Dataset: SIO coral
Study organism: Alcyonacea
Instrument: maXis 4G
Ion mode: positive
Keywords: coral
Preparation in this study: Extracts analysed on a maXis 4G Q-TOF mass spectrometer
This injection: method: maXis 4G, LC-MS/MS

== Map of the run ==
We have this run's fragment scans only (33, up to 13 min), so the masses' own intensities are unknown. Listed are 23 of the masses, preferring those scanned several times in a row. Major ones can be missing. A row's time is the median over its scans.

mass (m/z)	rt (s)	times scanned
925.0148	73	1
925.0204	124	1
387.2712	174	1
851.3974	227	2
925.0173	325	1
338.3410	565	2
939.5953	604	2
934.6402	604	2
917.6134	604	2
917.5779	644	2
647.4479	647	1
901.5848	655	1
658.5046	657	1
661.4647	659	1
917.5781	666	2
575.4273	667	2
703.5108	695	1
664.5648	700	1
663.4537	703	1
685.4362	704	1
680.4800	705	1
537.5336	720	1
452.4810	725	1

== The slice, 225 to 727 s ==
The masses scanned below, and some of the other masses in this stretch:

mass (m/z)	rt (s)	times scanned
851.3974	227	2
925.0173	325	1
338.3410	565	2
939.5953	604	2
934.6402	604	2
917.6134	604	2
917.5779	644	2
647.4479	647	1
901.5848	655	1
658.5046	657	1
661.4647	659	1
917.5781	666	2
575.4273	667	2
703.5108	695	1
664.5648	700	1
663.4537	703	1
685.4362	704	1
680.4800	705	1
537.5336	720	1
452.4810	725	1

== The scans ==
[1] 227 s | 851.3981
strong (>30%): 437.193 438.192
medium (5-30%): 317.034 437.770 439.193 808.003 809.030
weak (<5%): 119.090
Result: Ion formula probably C48H60NaO12+. Confidence 0.79.
Assigned peaks: m/z 438.192 C31H27NaO+•

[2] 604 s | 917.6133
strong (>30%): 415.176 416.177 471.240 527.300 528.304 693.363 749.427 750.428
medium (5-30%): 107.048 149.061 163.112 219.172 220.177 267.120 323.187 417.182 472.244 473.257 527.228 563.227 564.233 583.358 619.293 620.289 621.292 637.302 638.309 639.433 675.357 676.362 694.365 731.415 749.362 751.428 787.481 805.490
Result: [M+H]+ of C56H84O10; best candidate, uncertain: CC(C)(C)c1cc(CCC(=O)OCC(CO)(COC(=O)CCc2cc(C(C)(C)C)c(O)c(C(C)(C)C)c2)COC(=O)CCc2cc(C(C)(C)C)c(O)c(C(C)(C)C)c2)cc(C(C)(C)C)c1O. Confidence 0.65.
Ranked candidates for C56H84O10 [M+H]+: CC(C)(C)c1cc(CCC(=O)OCC(CO)(COC(=O)CCc2cc(C(C)(C)C)c(O)c(C(C)(C)C)c2)COC(=O)CCc2cc(C(C)(C)C)c(O)c(C(C)(C)C)c2)cc(C(C)(C)C)c1O, p=0.65; not listed, p=0.35
Assigned peaks: m/z 107.048 C7H7O+; m/z 163.112 C11H15O+; m/z 415.176 C23H27O7+; m/z 527.228 C29H35O9+; m/z 527.300 C31H43O7+; m/z 563.227 C32H35O9+; m/z 564.233 C32H36O9+•; m/z 583.358 C35H51O7+; m/z 676.362 C40H52O9+•; m/z 693.363 C40H53O10+; m/z 731.415 C44H59O9+; m/z 749.427 C44H61O10+; m/z 750.428 C44H62O10+•; m/z 805.490 C48H69O10+

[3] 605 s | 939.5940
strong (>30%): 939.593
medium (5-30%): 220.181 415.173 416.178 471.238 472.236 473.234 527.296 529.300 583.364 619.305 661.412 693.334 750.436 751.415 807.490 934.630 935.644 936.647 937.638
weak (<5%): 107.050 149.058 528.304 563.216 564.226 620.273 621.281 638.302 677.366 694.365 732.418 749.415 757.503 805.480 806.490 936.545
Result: Appears at about the same time as scan 2, and the two masses fit one molecule, C56H84O10, as [M+H]+ there and [M+Na]+ here. Tentatively CC(C)(C)c1cc(CCC(=O)OCC(CO)(COC(=O)CCc2cc(C(C)(C)C)c(O)c(C(C)(C)C)c2)COC(=O)CCc2cc(C(C)(C)C)c(O)c(C(C)(C)C)c2)cc(C(C)(C)C)c1O or a related isomer (C56H84O10, [M+Na]+). A better scan would help confirm this. Confidence 0.51.
Ranked candidates for C56H84O10 [M+Na]+: CC(C)(C)c1cc(CCC(=O)OCC(CO)(COC(=O)CCc2cc(C(C)(C)C)c(O)c(C(C)(C)C)c2)COC(=O)CCc2cc(C(C)(C)C)c(O)c(C(C)(C)C)c2)cc(C(C)(C)C)c1O, p=0.31; COCC(COC(=O)CCc1cc(C(C)C)c(O)c(C(C)(C)C)c1)(COC(=O)CCc1cc(C(C)(C)C)c(O)c(C(C)(C)C)c1)COC(=O)CCc1cc(C(C)(C)C)c(O)c(C(C)(C)C)c1, p=0.05; not listed, p=0.64
Assigned peaks: m/z 220.181 C15H24O+•; m/z 471.238 C27H35O7+; m/z 529.300 C27H45O10+; m/z 583.364 C35H51O7+; m/z 638.302 C34H47NaO10+•; m/z 751.415 C45H60NaO8+; m/z 805.480 C46H70NaO10+; m/z 939.593 C56H84NaO10+ precursor

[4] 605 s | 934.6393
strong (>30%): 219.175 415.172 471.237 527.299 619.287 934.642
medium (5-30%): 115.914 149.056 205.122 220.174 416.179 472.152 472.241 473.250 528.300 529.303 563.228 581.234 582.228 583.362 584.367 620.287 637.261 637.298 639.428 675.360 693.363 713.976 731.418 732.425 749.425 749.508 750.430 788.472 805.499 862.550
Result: Appears at about the same time as scan 2, and together they fit one molecule, C56H84O10, as [M+H]+ there and [M+NH4]+ here. Tentatively CC(C)(C)c1cc(CCC(=O)OCC(CO)(COC(=O)CCc2cc(C(C)(C)C)c(O)c(C(C)(C)C)c2)COC(=O)CCc2cc(C(C)(C)C)c(O)c(C(C)(C)C)c2)cc(C(C)(C)C)c1O or a related isomer (C56H84O10, [M+NH4]+). This ion alone may not settle the call. Confidence 0.51.
Assigned peaks: m/z 205.122 C13H17O2+; m/z 415.172 C23H27O7+; m/z 471.237 C27H35O7+; m/z 473.250 C27H37O7+; m/z 527.299 C31H43O7+; m/z 581.234 C32H37O10+; m/z 583.362 C35H51O7+; m/z 584.367 C35H52O7+•; m/z 637.298 C36H45O10+; m/z 639.428 C42H57NO4+•; m/z 693.363 C40H53O10+; m/z 732.425 C44H60O9+•; m/z 749.425 C44H61O10+; m/z 750.430 C44H62O10+•; m/z 934.642 C56H88NO10+ precursor

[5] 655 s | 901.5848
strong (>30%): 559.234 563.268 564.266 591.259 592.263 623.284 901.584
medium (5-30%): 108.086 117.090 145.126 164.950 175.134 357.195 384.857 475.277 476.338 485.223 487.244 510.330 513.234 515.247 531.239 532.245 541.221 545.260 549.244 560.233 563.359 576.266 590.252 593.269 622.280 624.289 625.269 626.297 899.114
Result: Ion formula probably C56H77N4O6+. A better scan would help confirm this. Confidence 0.72.
Ranked candidates for C56H76N4O6 [M+H]+: C=CC1=C(C)C2=NC1=CC1=NC(=CC3=C(C)C4=C(O)C(OC)(C(=O)OC)C(=C5NC(=C2)C(C)C5CCC(=O)OCC=C(C)CCCC(C)CCCC(C)CCCC(C)C)C4=N3)C(CC)=C1C, p=0.12; not listed, p=0.88
Assigned peaks: m/z 117.090 C6H13O2+; m/z 357.195 C24H25N2O+; m/z 475.277 C26H39N2O6+; m/z 487.244 C31H35O5+; m/z 510.330 C30H44N3O4+; m/z 531.239 C33H31N4O3+; m/z 559.234 C34H31N4O4+; m/z 590.252 C37H36NO6+; m/z 591.259 C35H35N4O5+; m/z 623.284 C36H39N4O6+; m/z 901.584 C56H77N4O6+ precursor

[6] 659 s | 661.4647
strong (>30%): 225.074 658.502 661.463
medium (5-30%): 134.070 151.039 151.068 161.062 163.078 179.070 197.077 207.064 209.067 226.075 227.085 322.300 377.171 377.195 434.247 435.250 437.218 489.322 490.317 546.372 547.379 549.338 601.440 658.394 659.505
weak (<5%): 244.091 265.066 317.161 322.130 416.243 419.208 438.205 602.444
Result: Ion formula probably C37H66NaO8+. This ion alone may not settle the call.

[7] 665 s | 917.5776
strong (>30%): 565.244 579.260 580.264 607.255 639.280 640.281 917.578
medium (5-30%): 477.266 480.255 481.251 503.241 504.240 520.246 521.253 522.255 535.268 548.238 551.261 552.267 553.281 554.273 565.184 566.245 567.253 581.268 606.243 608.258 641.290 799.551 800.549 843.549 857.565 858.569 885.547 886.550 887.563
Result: Mass differences fit CH2O to 887.563, CH4O to 885.547. No formula scored well. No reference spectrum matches.

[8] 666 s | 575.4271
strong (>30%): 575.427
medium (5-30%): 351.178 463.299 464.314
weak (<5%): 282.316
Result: Ion formula probably C33H60NaO6+. Confidence 0.88.
Ranked candidates for C33H60O6 [M+Na]+: CC(C)CC(C)(C)COC(=O)C1CCC(C(=O)OCC(C)(C)CC(C)C)C(C(=O)OCC(C)(C)CC(C)C)C1, p=0.07; tris(6-methylheptyl) cyclohexane-1,2,4-tricarboxylate, CC(C)CCCCCOC(=O)C1CCC(C(=O)OCCCCCC(C)C)C(C(=O)OCCCCCC(C)C)C1, p=0.05; tris(6-methylheptyl) cyclohexane-1,3,5-tricarboxylate, CC(C)CCCCCOC(=O)C1CC(C(=O)OCCCCCC(C)C)CC(C(=O)OCCCCCC(C)C)C1, p=0.03; not listed, p=0.85
Assigned peaks: m/z 351.178 C17H28NaO6+; m/z 463.299 C25H44NaO6+; m/z 575.427 C33H60NaO6+ precursor

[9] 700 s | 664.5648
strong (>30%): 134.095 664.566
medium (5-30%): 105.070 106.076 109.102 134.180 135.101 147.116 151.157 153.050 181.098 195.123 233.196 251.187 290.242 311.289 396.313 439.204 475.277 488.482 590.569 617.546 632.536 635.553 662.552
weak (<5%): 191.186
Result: Mass differences fit CH4O to 632.536. Fragments with one fitting formula: 147.116 C11H15+, 134.095 C9H12N+, 105.070 C8H9+. No formula scored well. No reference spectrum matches.

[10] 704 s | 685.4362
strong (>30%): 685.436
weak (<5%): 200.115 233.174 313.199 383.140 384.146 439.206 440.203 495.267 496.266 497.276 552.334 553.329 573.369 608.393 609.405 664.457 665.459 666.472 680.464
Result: [M+Na]+ of C42H63O4P, probably Tris(2,4-di-tert-butylphenyl)phosphate, CC(C)(C)c1ccc(OP(=O)(Oc2ccc(C(C)(C)C)cc2C(C)(C)C)Oc2ccc(C(C)(C)C)cc2C(C)(C)C)c(C(C)(C)C)c1.

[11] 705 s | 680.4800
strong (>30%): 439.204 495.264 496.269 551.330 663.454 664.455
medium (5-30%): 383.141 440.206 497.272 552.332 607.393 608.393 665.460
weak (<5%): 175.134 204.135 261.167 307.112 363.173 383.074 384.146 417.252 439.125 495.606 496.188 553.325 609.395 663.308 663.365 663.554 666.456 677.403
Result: Comes out with scan 10, and the two masses fit one molecule, C42H63O4P, as [M+Na]+ there and [M+NH4]+ here. [M+NH4]+ of C42H63O4P, probably Tris(2,4-di-tert-butylphenyl)phosphate, CC(C)(C)c1ccc(OP(=O)(Oc2ccc(C(C)(C)C)cc2C(C)(C)C)Oc2ccc(C(C)(C)C)cc2C(C)(C)C)c(C(C)(C)C)c1. Confidence 0.83.
Ranked candidates for C42H63O4P [M+NH4]+: Tris(2,4-di-tert-butylphenyl)phosphate, CC(C)(C)c1ccc(OP(=O)(Oc2ccc(C(C)(C)C)cc2C(C)(C)C)Oc2ccc(C(C)(C)C)cc2C(C)(C)C)c(C(C)(C)C)c1, p=0.83; not listed, p=0.17
Assigned peaks: m/z 383.141 C22H24O4P+; m/z 439.204 C26H32O4P+; m/z 495.264 C30H40O4P+; m/z 552.332 C34H49O4P+•; m/z 663.454 C42H64O4P+ (loss of NH3)

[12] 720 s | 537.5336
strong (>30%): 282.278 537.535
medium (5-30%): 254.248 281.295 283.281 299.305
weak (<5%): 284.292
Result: Tentatively N-[2-(hexadecanoylamino)ethyl]hexadecanamide, CCCCCCCCCCCCCCCC(=O)NCCNC(=O)CCCCCCCCCCCCCCC or a related isomer (C34H68N2O2, [M+H]+). Confidence 0.68.
Assigned peaks: m/z 254.248 C16H32NO+; m/z 281.295 C18H37N2+; m/z 282.278 C18H36NO+; m/z 299.305 C18H39N2O+; m/z 537.535 C34H69N2O2+ precursor

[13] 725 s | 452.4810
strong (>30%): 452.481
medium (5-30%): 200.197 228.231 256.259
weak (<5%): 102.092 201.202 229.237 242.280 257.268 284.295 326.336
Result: The ion is C30H62NO+. A better scan would help confirm this.

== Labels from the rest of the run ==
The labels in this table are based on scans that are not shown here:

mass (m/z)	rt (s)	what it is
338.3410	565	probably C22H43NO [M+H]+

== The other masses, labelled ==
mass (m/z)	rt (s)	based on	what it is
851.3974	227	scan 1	tentatively C48H60NaO12+
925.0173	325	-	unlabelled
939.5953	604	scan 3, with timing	probably [M+Na]+ of the molecule that gives 917.6134 (C56H84O10), usually a lab contaminant
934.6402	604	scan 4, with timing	probably [M+NH4]+ of the molecule that gives 917.6134 (C56H84O10), usually a lab contaminant
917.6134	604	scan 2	tentatively CC(C)(C)c1cc(CCC(=O)OCC(CO)(COC(=O)CCc2cc(C(C)(C)C)c(O)c(C(C)(C)C)c2)COC(=O)CCc2cc(C(C)(C)C)c(O)c(C(C)(C)C)c2)cc(C(C)(C)C)c1O, C56H84O10 [M+H]+, usually a lab contaminant
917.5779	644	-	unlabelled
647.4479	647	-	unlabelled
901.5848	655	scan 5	tentatively C56H77N4O6+
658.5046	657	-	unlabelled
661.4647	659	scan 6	tentatively C37H66NaO8+
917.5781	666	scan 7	unlabelled
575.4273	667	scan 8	tentatively C33H60NaO6+
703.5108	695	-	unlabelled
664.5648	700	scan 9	unlabelled
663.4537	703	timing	probably [M+H]+ of the molecule that gives 680.4800 (likely Tris(2,4-di-tert-butylphenyl)phosphate), usually a lab contaminant
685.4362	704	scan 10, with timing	probably [M+Na]+ of the molecule that gives 680.4800 (likely Tris(2,4-di-tert-butylphenyl)phosphate), usually a lab contaminant
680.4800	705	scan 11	likely Tris(2,4-di-tert-butylphenyl)phosphate, C42H63O4P [M+NH4]+, usually a lab contaminant
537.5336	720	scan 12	tentatively N-[2-(hexadecanoylamino)ethyl]hexadecanamide or an isomer, C34H68N2O2 [M+H]+, usually a lab contaminant
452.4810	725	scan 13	probably C30H62NO+

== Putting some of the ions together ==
- At 604 s, 3 masses probably come from one molecule, tentatively CC(C)(C)c1cc(CCC(=O)OCC(CO)(COC(=O)CCc2cc(C(C)(C)C)c(O)c(C(C)(C)C)c2)COC(=O)CCc2cc(C(C)(C)C)c(O)c(C(C)(C)C)c2)cc(C(C)(C)C)c1O (C56H84O10), usually a lab contaminant: 917.6134 [M+H]+, 939.5953 [M+Na]+ and 934.6402 [M+NH4]+.
- At 705 s, 3 masses probably come from one molecule, likely Tris(2,4-di-tert-butylphenyl)phosphate (C42H63O4P), usually a lab contaminant: 680.4800 [M+NH4]+, 663.4537 [M+H]+ and 685.4362 [M+Na]+.